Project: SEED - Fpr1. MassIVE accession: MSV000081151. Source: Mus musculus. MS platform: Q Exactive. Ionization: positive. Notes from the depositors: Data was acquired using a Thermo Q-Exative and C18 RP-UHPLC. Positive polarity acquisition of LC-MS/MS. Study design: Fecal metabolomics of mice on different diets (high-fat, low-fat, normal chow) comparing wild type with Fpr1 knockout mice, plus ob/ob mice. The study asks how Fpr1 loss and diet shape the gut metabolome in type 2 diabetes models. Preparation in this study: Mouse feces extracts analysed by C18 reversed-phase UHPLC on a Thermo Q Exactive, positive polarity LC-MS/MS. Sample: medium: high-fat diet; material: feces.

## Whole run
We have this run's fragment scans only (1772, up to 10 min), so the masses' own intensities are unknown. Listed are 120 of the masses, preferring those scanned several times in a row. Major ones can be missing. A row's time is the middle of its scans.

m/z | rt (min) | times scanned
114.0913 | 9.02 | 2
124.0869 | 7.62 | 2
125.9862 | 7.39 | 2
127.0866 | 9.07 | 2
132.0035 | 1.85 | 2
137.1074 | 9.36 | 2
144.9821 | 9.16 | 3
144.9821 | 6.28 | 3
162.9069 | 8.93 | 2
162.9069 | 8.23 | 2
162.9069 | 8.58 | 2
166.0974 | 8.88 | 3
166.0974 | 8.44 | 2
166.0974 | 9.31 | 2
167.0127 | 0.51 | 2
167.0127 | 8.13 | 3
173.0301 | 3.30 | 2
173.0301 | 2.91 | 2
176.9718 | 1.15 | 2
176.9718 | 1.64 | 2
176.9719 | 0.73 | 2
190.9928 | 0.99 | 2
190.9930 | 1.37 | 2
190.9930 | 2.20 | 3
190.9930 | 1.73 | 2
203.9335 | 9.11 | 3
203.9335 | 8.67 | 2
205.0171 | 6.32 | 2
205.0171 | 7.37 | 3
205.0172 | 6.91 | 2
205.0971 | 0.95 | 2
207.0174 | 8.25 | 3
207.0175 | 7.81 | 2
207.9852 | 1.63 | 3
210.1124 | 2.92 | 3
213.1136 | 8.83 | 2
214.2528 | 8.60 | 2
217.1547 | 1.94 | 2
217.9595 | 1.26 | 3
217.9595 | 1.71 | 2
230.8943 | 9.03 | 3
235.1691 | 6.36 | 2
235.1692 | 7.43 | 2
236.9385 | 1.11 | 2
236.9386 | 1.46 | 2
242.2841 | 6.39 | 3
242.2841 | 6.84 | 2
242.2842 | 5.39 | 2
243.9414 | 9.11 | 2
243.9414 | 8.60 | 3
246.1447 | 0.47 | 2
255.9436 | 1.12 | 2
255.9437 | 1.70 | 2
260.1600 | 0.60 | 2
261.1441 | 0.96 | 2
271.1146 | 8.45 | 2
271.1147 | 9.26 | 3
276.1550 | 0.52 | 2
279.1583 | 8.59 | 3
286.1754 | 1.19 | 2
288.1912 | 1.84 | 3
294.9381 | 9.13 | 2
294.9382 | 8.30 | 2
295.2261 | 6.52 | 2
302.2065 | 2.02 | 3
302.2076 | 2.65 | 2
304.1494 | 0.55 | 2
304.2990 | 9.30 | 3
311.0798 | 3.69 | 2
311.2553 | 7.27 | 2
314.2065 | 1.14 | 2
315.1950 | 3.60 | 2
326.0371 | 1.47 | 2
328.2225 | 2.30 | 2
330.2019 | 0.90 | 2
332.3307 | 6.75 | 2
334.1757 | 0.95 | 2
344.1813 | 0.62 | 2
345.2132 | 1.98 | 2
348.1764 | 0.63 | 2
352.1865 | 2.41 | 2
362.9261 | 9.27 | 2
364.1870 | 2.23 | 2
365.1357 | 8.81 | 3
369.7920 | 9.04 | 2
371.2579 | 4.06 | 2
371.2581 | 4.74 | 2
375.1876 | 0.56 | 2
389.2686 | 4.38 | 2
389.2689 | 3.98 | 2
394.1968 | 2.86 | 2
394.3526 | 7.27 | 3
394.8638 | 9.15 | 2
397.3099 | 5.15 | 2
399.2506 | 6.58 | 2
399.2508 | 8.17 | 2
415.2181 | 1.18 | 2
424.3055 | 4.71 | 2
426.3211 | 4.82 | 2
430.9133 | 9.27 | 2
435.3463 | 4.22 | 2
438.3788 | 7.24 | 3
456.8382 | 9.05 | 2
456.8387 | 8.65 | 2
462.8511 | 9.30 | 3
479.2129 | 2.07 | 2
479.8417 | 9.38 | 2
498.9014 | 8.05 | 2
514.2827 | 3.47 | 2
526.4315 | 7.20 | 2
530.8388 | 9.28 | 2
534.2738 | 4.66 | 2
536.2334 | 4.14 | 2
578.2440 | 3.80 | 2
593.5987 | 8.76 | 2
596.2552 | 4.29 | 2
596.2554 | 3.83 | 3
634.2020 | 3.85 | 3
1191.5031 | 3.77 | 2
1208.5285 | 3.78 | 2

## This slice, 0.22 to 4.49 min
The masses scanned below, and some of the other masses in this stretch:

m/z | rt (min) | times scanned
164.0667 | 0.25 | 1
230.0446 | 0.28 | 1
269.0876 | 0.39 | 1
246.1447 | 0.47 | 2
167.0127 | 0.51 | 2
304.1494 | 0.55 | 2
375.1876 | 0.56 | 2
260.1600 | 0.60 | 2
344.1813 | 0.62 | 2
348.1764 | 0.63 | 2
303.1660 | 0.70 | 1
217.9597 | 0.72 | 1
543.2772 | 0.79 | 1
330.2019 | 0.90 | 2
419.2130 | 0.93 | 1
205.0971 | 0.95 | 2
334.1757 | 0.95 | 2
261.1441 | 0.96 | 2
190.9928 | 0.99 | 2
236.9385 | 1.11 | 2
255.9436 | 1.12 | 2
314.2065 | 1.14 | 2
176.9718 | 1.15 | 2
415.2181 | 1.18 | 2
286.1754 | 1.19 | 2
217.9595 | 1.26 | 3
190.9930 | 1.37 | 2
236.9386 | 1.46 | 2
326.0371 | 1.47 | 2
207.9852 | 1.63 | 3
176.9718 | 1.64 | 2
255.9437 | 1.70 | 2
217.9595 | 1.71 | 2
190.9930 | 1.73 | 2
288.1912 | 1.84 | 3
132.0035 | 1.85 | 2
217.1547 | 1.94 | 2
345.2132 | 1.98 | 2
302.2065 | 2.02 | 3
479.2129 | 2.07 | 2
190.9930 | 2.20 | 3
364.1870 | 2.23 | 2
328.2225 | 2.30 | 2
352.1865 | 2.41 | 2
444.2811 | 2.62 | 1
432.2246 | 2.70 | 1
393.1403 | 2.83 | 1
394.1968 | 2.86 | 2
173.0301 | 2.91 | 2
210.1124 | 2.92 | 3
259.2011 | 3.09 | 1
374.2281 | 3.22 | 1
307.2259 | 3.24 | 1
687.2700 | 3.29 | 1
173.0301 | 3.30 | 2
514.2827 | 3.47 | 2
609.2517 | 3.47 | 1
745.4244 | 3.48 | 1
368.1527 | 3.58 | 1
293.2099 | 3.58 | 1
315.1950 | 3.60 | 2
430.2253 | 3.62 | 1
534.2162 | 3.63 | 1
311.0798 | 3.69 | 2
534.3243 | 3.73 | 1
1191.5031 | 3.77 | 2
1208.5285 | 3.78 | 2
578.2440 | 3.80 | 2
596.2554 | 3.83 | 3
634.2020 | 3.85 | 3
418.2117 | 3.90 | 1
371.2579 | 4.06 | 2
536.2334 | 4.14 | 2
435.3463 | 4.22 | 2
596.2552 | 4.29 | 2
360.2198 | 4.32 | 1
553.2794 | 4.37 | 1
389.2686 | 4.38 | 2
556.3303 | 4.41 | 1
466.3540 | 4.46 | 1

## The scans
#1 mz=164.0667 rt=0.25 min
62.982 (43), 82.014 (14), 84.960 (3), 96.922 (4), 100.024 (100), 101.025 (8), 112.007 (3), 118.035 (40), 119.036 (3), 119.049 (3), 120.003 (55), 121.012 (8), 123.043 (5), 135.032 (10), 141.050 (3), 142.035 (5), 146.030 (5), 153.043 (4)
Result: Reads as magnesium adduct ion (MgC6H10N3O+). A better scan would help confirm this.

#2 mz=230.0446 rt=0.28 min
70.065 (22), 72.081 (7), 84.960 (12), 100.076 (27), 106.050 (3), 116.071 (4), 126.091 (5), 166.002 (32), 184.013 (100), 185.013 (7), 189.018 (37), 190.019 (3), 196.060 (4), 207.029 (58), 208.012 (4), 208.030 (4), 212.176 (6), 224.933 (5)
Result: Low-mass fragments fit 72.081 C4H10N+, 70.065 C4H8N+. Commonly read as 70.065 (proline immonium), though other structures fit.

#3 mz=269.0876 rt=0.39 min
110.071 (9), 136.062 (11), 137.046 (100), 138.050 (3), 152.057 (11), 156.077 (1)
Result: [M+H]+ of C10H12N4O5, probably Inosine, O=c1nc[nH]c2c1ncn2C1OC(CO)C(O)C1O. Class: Purine nucleosides.
Possible structures for C10H12N4O5 [M+H]+ (probability): Inosine, O=c1nc[nH]c2c1ncn2C1OC(CO)C(O)C1O, p=90%; none of these, p=10%
Fragment ions: 110.071 C5H8N3+ (loss of C5H5NO5); 137.046 C5H5N4O+ (piece *n1cnc2c(=O)nc[nH]c21)

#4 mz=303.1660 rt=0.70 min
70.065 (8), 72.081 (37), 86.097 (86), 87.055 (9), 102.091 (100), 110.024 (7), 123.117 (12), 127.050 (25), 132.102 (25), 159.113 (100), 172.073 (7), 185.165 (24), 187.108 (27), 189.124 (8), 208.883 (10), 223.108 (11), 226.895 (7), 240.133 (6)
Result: Ion C12H23N4O5+, likely [M+H]+ of C12H22N4O5; structure open. A better scan would help confirm this.
Possible structures for C12H22N4O5 [M+H]+ (probability): Asn-Gly-Ile, CCC(C)C(NC(=O)CNC(=O)C(N)CC(N)=O)C(=O)O, p=9%; Asn-Gly-Leu, CC(C)CC(NC(=O)CNC(=O)C(N)CC(N)=O)C(=O)O, p=5%; none of these, p=86%
Fragment ions: 70.065 C4H8N+; 72.081 C4H10N+; 86.097 C5H12N+; 87.055 C3H7N2O+; 102.091 C5H12NO+; 110.024 C5H4NO2+ (loss of C7H19N3O3); 123.117 C9H15+ (loss of C3H8N4O5); 127.050 C5H7N2O2+ (loss of C7H16N2O3); 132.102 C6H14NO2+ (loss of C6H9N3O3); 159.113 C7H15N2O2+ (loss of C5H8N2O3); 185.165 C10H21N2O+ (loss of C2H2N2O4); 187.108 C8H15N2O3+ (loss of C4H8N2O2); 189.124 C8H17N2O3+ (loss of C4H6N2O2); 223.108 C11H15N2O3+

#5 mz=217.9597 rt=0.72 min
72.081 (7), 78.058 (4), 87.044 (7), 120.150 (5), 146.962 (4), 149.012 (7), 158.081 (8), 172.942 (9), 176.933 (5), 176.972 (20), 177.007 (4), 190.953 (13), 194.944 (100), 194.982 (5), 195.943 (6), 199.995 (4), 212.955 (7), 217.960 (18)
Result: Likely inorganic or metal-containing ion.

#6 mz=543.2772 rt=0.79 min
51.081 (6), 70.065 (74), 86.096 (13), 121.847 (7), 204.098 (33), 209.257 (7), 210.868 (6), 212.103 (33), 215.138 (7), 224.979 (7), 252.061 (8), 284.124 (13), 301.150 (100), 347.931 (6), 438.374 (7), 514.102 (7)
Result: Ion C23H39N6O9+, likely [M+H]+ of C23H38N6O9; structure open.
Fragment ions: 70.065 C4H8N+; 86.096 C5H12N+; 204.098 C7H14N3O4+; 212.103 C9H14N3O3+; 215.138 C10H19N2O3+; 252.061 C10H10N3O5+; 284.124 C12H18N3O5+

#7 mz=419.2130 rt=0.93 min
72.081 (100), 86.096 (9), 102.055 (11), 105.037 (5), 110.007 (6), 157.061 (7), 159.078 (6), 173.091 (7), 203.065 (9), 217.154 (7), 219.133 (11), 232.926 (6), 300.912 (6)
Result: Ion C17H31N4O8+, likely [M+H]+ of C17H30N4O8; structure open.
Fragment ions: 72.081 C4H10N+; 86.096 C5H12N+; 102.055 C4H8NO2+; 157.061 C6H9N2O3+; 173.091 C7H13N2O3+; 217.154 C10H21N2O3+; 219.133 C9H19N2O4+

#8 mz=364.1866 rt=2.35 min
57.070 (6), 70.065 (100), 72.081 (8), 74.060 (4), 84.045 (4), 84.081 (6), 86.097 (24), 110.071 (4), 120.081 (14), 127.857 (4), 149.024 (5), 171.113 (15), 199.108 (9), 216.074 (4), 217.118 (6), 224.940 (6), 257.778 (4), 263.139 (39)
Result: [M+H]+ of C18H25N3O5; probably Thr-Pro-Phe, CC(O)C(N)C(=O)N1CCCC1C(=O)NC(Cc1ccccc1)C(=O)O or a near isomer. Class: Polypeptides.
Fragment ions: 57.070 C4H9+; 70.065 C4H8N+; 72.081 C4H10N+; 74.060 C3H8NO+; 84.045 C4H6NO+; 84.081 C5H10N+; 86.097 C5H12N+; 110.071 C5H8N3+; 120.081 C8H10N+; 149.024 C8H5O3+; 171.113 C8H15N2O2+ (loss of C10H11NO3); 199.108 C9H15N2O3+ (loss of C9H11NO2); 217.118 C9H17N2O4+ (loss of C9H9NO); 263.139 C14H19N2O3+ (loss of C4H7NO2)

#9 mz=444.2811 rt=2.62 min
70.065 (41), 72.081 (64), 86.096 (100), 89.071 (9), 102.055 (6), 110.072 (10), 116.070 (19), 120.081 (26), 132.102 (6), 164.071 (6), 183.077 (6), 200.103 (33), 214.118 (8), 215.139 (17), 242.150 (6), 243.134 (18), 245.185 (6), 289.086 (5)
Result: Ion C20H38N5O6+, likely [M+H]+ of C20H37N5O6; structure open.
Fragment ions: 70.065 C4H8N+; 72.081 C4H10N+; 86.096 C5H12N+; 89.071 C3H9N2O+; 102.055 C4H8NO2+; 110.072 C5H8N3+; 116.070 C5H10NO2+; 120.081 C8H10N+; 132.102 C6H14NO2+; 164.071 C9H10NO2+; 183.077 C8H11N2O3+; 200.103 C8H14N3O3+; 214.118 C9H16N3O3+; 215.139 C10H19N2O3+; 242.150 C11H20N3O3+; 243.134 C11H19N2O4+; 245.185 C12H25N2O3+ (loss of C8H13N3O3)

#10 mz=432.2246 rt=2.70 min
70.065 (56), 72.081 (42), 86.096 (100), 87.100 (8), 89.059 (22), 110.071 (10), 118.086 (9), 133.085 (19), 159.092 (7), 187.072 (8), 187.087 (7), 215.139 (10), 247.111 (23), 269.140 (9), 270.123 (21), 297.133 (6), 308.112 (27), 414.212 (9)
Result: Best ion formula, uncertain: C21H30N5O5+. This spectrum alone may not be enough to confirm it.
Fragment ions: 70.065 C4H8N+; 72.081 C4H10N+; 86.096 C5H12N+; 110.071 C5H8N3+; 118.086 C5H12NO2+; 159.092 C10H11N2+; 187.072 C7H11N2O4+; 187.087 C11H11N2O+; 215.139 C10H19N2O3+; 269.140 C15H17N4O+ (loss of C6H13NO4); 270.123 C15H16N3O2+ (loss of C6H14N2O3); 308.112 C13H16N4O5+•; 414.212 C21H28N5O4+ (loss of H2O)

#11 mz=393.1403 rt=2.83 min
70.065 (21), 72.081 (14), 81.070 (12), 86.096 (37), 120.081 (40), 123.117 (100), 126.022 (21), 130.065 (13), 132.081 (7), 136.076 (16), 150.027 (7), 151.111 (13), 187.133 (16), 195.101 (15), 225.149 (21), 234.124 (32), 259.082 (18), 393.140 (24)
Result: Ion C17H21N4O7+, likely [M+H]+ of C17H20N4O7; structure open. Class: Pteridines and derivatives. A better scan would help confirm this.
Possible structures for C17H20N4O7 [M+H]+ (probability): Cc1cc2nc3c(=O)[nH]c(=O)nc-3n(CC(O)C(O)C(O)CO)c2cc1CO, p=15%; Riboflavol, Cc1cc2nc3c(=O)n(O)c(=O)nc-3n(CC(O)C(O)C(O)CO)c2cc1C, p=13%; Cc1cc2c(nc3c(=O)[nH]c(=O)nc-3n2CC(O)C(O)C(O)CO)c(O)c1C (in silico), p=7%; Cc1cc2c(cc1C)[n+]([O-])c1c(=O)[nH]c(=O)nc-1n2CC(O)C(O)C(O)CO, p=4%; Cc1cc2nc3c(=O)[nH]c(=O)nc-3n(CC(O)C(O)C(O)CO)c2c(O)c1C (in silico), p=3%; none of these, p=58%
Fragment ions: 70.065 C4H8N+; 72.081 C4H10N+; 81.070 C6H9+; 86.096 C5H12N+; 120.081 C8H10N+; 123.117 C9H15+; 130.065 C9H8N+; 132.081 C9H10N+; 136.076 C8H10NO+; 151.111 C10H15O+; 195.101 C11H15O3+ (loss of C6H6N4O4); 234.124 C12H16N3O2+ (loss of C5H5NO5); 259.082 C12H11N4O3+ (loss of C5H10O4); 393.140 precursor

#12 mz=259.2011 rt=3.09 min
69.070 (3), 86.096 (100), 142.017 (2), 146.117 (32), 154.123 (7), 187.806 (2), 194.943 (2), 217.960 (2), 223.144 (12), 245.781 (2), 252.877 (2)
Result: [M+H]+ of C13H26N2O3; a weak lead is Leu-leu-ome, COC(=O)C(CC(C)C)NC(=O)C(N)CC(C)C or something close to it. Class: Carboxylic acids and derivatives.
Fragment ions: 86.096 C5H12N+ (loss of C8H15NO3); 146.117 C7H16NO2+ (loss of C6H11NO); 154.123 C9H16NO+ (loss of C4H11NO2)

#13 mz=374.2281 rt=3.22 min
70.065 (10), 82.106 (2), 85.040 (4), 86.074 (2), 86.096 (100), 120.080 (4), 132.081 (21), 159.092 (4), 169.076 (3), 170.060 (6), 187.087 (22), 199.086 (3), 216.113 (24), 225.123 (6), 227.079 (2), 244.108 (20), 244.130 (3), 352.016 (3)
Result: Best ion formula, uncertain: C17H32N3O6+. Another ion of the same compound would help confirm this.
Fragment ions: 70.065 C4H8N+; 85.040 C3H5N2O+; 86.096 C5H12N+; 120.080 C8H10N+; 132.081 C9H10N+; 170.060 C11H8NO+; 187.087 C11H11N2O+; 225.123 C11H17N2O3+ (loss of C6H15NO3); 244.108 C15H16O3+•

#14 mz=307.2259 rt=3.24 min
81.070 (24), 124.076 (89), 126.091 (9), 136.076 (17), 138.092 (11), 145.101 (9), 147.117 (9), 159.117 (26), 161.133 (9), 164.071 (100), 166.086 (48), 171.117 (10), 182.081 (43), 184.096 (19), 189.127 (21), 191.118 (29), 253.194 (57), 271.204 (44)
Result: The ion is C19H31O3+. A better scan would help confirm this. Some main peaks are unassigned, so the spectrum may be mixed.

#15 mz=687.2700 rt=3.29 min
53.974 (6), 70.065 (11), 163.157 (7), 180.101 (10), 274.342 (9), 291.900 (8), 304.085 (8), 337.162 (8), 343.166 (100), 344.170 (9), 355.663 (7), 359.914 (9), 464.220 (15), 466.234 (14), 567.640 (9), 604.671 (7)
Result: Low-mass fragments fit 70.065 C4H8N+. Formula candidates: C41H39N2O8+, score 0.09.

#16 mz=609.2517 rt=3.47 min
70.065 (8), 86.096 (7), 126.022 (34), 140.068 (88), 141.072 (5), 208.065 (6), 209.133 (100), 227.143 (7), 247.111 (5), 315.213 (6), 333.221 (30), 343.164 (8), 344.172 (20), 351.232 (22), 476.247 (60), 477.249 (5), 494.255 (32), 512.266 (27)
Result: Best ion formula, uncertain: C26H45N2O10S2+. Class: Steroids and steroid derivatives.
Possible structures for C26H41NO10S2 [M+NH4]+ (probability): CC(CCC(=O)NCCS(=O)(=O)O)C1CCC2C3C(=O)CC4CC(=O)CCC4(C)C3CC(OS(=O)(=O)O)C12C (in silico), p=11%; CC(CCC(=O)NCCS(=O)(=O)O)C1CCC2C3C(OS(=O)(=O)O)CC4=CC(=O)CCC4(C)C3CC(O)C12C (in silico), p=4%; none of these, p=85%
Fragment ions: 70.065 C4H8N+; 86.096 C5H12N+; 126.022 C2H8NO3S+; 227.143 C16H19O+; 247.111 C10H19N2O3S+; 315.213 C21H31S+; 344.172 C17H30NO2S2+; 476.247 C22H38NO10+ (loss of C4H7NS2); 512.266 C26H42NO7S+ (loss of H3NO3S)

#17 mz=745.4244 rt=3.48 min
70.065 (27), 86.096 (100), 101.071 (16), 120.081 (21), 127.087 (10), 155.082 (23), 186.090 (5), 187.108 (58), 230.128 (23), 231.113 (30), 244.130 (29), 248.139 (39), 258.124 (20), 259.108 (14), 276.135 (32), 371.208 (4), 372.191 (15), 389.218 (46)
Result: Best ion formula, uncertain: C36H57N8O9+. Class: Polypeptides.
Fragment ions: 70.065 C4H8N+; 86.096 C5H12N+; 101.071 C4H9N2O+; 120.081 C8H10N+; 127.087 C6H11N2O+; 155.082 C7H11N2O2+; 186.090 C12H12NO+; 187.108 C8H15N2O3+; 230.128 C13H16N3O+; 231.113 C13H15N2O2+; 244.130 C10H18N3O4+; 248.139 C13H18N3O2+; 258.124 C14H16N3O2+; 259.108 C14H15N2O3+; 276.135 C14H18N3O3+; 372.191 C20H26N3O4+

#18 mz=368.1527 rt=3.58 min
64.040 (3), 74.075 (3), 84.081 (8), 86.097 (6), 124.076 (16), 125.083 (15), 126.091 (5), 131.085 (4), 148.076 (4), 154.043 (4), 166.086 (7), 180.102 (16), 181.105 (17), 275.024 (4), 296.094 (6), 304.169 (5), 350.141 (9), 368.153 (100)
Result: Neutral losses: H2O to 350.141. Formula candidates: C18H26NO5S+, score 0.89. Top candidate: [M+H]+ of C18H25NO5S. Assuming C18H26NO5S+: assigned product ions: 350.141 C18H24NO4S+, 296.094 C14H18NO4S+, 181.105 C11H17S+, 180.102 C10H14NO2+, 166.086 C9H12NO2+, 148.076 C9H10NO+, 131.085 C10H11+, 126.091 C7H12NO+, 124.076 C7H10NO+, 86.097 C5H12N+, 84.081 C5H10N+.

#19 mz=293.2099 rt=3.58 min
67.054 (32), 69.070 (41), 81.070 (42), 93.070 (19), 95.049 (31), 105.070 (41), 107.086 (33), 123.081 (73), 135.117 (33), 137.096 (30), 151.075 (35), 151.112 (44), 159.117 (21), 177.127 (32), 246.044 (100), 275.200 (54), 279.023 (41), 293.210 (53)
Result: Best ion formula, uncertain: C18H29O3+.
Fragment ions: 67.054 C5H7+; 69.070 C5H9+; 81.070 C6H9+; 93.070 C7H9+; 95.049 C6H7O+ (loss of C12H22O2); 105.070 C8H9+ (loss of C10H20O3); 107.086 C8H11+ (loss of C10H18O3); 123.081 C8H11O+ (loss of C10H18O2); 135.117 C10H15+ (loss of C8H14O3); 137.096 C9H13O+ (loss of C9H16O2); 151.075 C9H11O2+ (loss of C9H18O); 151.112 C10H15O+ (loss of C8H14O2); 159.117 C12H15+ (loss of C6H14O3); 177.127 C12H17O+ (loss of C6H12O2); 275.200 C18H27O2+ (loss of H2O); 293.210 precursor

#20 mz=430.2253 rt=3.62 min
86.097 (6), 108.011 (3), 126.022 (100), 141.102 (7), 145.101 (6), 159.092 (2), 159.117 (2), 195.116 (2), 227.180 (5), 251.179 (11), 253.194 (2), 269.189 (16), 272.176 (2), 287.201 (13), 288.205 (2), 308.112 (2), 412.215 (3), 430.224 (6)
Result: Best ion formula, uncertain: C21H36NO6S+.
Fragment ions: 86.097 C5H12N+; 126.022 C2H8NO3S+; 145.101 C11H13+; 227.180 C17H23+; 251.179 C19H23+; 269.189 C19H25O+; 287.201 C19H27O2+; 430.224 precursor

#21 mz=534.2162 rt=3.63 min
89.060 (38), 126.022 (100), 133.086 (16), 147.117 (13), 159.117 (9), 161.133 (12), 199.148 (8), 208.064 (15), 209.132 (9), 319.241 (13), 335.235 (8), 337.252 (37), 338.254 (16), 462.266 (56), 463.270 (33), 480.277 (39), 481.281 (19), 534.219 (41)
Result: Low-mass fragments fit 161.133 C12H17+, 159.117 C12H15+, 147.117 C11H15+, 133.086 C6H13O3+, 89.060 C4H9O2+. Commonly read as 133.086 (polyethylene glycol unit), 89.060 (polyethylene glycol unit), though other structures fit.

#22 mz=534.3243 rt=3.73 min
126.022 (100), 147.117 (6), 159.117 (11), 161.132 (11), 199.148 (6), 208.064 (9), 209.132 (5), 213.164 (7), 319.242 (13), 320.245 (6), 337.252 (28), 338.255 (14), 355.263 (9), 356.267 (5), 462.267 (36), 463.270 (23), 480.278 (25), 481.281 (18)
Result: Low-mass fragments fit 161.132 C12H17+, 159.117 C12H15+, 147.117 C11H15+.

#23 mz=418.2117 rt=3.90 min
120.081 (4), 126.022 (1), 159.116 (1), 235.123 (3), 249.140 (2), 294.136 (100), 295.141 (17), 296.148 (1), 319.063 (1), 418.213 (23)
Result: No confident match or formula.

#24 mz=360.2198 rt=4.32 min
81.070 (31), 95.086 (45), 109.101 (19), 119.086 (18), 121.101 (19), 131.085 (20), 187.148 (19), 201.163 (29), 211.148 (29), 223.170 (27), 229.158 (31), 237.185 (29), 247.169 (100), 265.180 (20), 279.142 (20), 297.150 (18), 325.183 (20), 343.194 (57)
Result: Best ion formula, uncertain: C18H34NO4S+.
Fragment ions: 81.070 C6H9+; 95.086 C7H11+; 109.101 C8H13+; 119.086 C9H11+; 121.101 C9H13+; 131.085 C10H11+; 187.148 C14H19+; 201.163 C15H21+; 211.148 C16H19+; 223.170 C14H23O2+ (loss of C4H11NO2S); 229.158 C16H21O+; 237.185 C15H25O2+ (loss of C3H9NO2S); 247.169 C16H23O2+; 265.180 C16H25O3+; 279.142 C16H23O2S+; 325.183 C18H29O3S+ (loss of H2O + NH3); 343.194 C18H31O4S+ (loss of NH3)

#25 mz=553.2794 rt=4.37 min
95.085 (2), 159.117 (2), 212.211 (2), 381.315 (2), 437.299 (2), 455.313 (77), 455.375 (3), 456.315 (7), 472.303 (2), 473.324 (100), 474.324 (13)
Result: Ion C27H46NaO8S+, likely [M+Na]+ of C27H46O8S; structure open. Class: Steroids and steroid derivatives.
Fragment ions: 455.313 C27H44NaO4+ (loss of H2O4S); 473.324 C27H46NaO5+ (loss of SO3)

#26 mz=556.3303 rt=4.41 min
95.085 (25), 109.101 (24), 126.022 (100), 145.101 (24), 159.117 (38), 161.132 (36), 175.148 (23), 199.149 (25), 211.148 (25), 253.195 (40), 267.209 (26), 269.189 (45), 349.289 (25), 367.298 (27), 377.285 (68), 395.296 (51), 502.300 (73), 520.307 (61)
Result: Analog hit: a known compound | CC(CCC(=O)NCCS(=O)(=O)O)C1CCC2C3CCC4CC(=O)CCC4(C)C3CC(O)C12C | [M+H]+ | delta +58.0419 | +C3H6O. 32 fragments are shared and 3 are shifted. Ion C29H50NO7S+, neutral C29H49NO7S. The scaffold is a hypothesis.
Fragment ions: 95.085 C7H11+; 109.101 C8H13+; 126.022 C2H8NO3S+; 145.101 C11H13+; 159.117 C12H15+; 161.132 C12H17+; 175.148 C13H19+; 199.149 C15H19+; 211.148 C16H19+; 269.189 C19H25O+; 377.285 C27H37O+; 395.296 C27H39O2+

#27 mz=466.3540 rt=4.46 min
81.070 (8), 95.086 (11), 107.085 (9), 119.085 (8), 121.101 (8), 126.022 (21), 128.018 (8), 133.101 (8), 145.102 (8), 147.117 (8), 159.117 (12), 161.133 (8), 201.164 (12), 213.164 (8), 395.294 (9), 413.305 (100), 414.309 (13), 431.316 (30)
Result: Ion C27H48NO5+, likely [M+NH4]+ of C27H44O5; structure open. Class: Steroids and steroid derivatives.
Possible structures for C27H44O5 [M+NH4]+ (probability): CC(=CCCC(C)C1CCC2C3C(O)CC4CC(O)CCC4(C)C3CC(O)C12C)C(=O)O, p=7%; CC(CCC(O)C(C)C(=O)O)C1CCC2C3C(O)C=C4CC(O)CCC4(C)C3CCC12C, p=7%; none of these, p=86%
Fragment ions: 81.070 C6H9+; 95.086 C7H11+; 107.085 C8H11+; 119.085 C9H11+; 121.101 C9H13+; 133.101 C10H13+; 145.102 C11H13+; 147.117 C11H15+; 159.117 C12H15+; 161.133 C12H17+; 201.164 C15H21+; 213.164 C16H21+; 395.294 C27H39O2+; 413.305 C27H41O3+ (loss of 2 H2O + NH3); 431.316 C27H43O4+ (loss of H2O + NH3)

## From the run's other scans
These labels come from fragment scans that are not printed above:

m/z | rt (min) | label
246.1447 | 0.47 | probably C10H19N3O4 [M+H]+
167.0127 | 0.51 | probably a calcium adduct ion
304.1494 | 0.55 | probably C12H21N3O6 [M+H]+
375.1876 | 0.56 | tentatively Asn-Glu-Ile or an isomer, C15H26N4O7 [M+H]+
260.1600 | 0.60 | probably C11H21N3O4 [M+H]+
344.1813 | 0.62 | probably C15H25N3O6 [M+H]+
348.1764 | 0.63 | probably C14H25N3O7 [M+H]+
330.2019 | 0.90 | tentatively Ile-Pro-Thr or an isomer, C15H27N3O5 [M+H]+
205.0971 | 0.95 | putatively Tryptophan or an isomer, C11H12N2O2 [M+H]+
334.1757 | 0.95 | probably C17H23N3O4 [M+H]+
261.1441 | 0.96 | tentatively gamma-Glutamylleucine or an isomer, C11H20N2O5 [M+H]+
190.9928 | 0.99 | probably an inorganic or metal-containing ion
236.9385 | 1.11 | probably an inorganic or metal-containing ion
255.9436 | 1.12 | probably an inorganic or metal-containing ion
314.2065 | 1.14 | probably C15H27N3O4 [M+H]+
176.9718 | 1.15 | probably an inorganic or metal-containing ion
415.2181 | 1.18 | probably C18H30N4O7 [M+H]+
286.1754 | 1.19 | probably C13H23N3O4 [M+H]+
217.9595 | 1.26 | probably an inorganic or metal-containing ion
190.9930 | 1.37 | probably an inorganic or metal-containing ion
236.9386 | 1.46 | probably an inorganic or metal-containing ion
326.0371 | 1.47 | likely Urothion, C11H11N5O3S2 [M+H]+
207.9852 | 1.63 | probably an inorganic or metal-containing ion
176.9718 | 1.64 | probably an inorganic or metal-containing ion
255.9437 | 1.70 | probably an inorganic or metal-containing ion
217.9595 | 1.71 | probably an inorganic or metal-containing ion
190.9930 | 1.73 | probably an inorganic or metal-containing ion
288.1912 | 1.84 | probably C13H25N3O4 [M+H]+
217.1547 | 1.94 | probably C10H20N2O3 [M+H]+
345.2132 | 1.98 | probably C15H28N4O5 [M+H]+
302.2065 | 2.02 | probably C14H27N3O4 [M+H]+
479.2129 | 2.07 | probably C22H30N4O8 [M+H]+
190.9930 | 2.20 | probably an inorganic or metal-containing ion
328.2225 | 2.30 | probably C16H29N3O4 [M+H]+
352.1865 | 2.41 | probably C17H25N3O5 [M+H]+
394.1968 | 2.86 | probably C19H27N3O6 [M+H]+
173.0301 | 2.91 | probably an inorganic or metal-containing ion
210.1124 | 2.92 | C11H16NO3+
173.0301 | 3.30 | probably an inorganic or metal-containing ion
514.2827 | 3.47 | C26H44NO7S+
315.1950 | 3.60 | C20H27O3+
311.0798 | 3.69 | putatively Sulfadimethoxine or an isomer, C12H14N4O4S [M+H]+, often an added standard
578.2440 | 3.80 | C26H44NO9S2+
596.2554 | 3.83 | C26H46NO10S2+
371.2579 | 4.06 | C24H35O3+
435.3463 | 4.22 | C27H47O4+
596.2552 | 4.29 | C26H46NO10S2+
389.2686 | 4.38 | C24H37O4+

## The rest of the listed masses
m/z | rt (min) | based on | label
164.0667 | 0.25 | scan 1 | probably a magnesium adduct ion
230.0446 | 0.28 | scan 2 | unassigned
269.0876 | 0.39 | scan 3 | likely Inosine, C10H12N4O5 [M+H]+
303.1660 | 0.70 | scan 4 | probably C12H22N4O5 [M+H]+
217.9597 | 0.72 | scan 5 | probably an inorganic or metal-containing ion
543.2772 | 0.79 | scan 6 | probably C23H38N6O9 [M+H]+
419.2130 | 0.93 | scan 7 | probably C17H30N4O8 [M+H]+
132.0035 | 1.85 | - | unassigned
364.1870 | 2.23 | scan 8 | likely Thr-Pro-Phe or an isomer, C18H25N3O5 [M+H]+
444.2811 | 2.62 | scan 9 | probably C20H37N5O6 [M+H]+
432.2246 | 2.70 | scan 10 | tentatively C21H30N5O5+
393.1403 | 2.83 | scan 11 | probably C17H20N4O7 [M+H]+
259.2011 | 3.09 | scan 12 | tentatively Leu-leu-ome or an isomer, C13H26N2O3 [M+H]+
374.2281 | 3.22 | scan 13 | tentatively C17H32N3O6+
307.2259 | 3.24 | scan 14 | probably C19H31O3+ (the spectrum may be mixed)
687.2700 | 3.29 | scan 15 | unassigned
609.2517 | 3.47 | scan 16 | tentatively C26H45N2O10S2+
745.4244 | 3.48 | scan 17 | tentatively C36H57N8O9+
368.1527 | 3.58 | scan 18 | unassigned
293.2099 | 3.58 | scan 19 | tentatively C18H29O3+
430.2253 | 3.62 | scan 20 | tentatively C21H36NO6S+
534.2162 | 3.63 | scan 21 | unassigned
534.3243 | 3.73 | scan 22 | unassigned
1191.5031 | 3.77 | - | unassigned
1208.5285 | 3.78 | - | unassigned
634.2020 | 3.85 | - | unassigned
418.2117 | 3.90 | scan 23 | unassigned
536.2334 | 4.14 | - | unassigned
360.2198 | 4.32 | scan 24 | tentatively C18H34NO4S+
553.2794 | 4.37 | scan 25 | probably C27H46O8S [M+Na]+
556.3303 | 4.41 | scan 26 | probably C29H49NO7S [M+H]+
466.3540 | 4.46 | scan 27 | probably C27H44O5 [M+NH4]+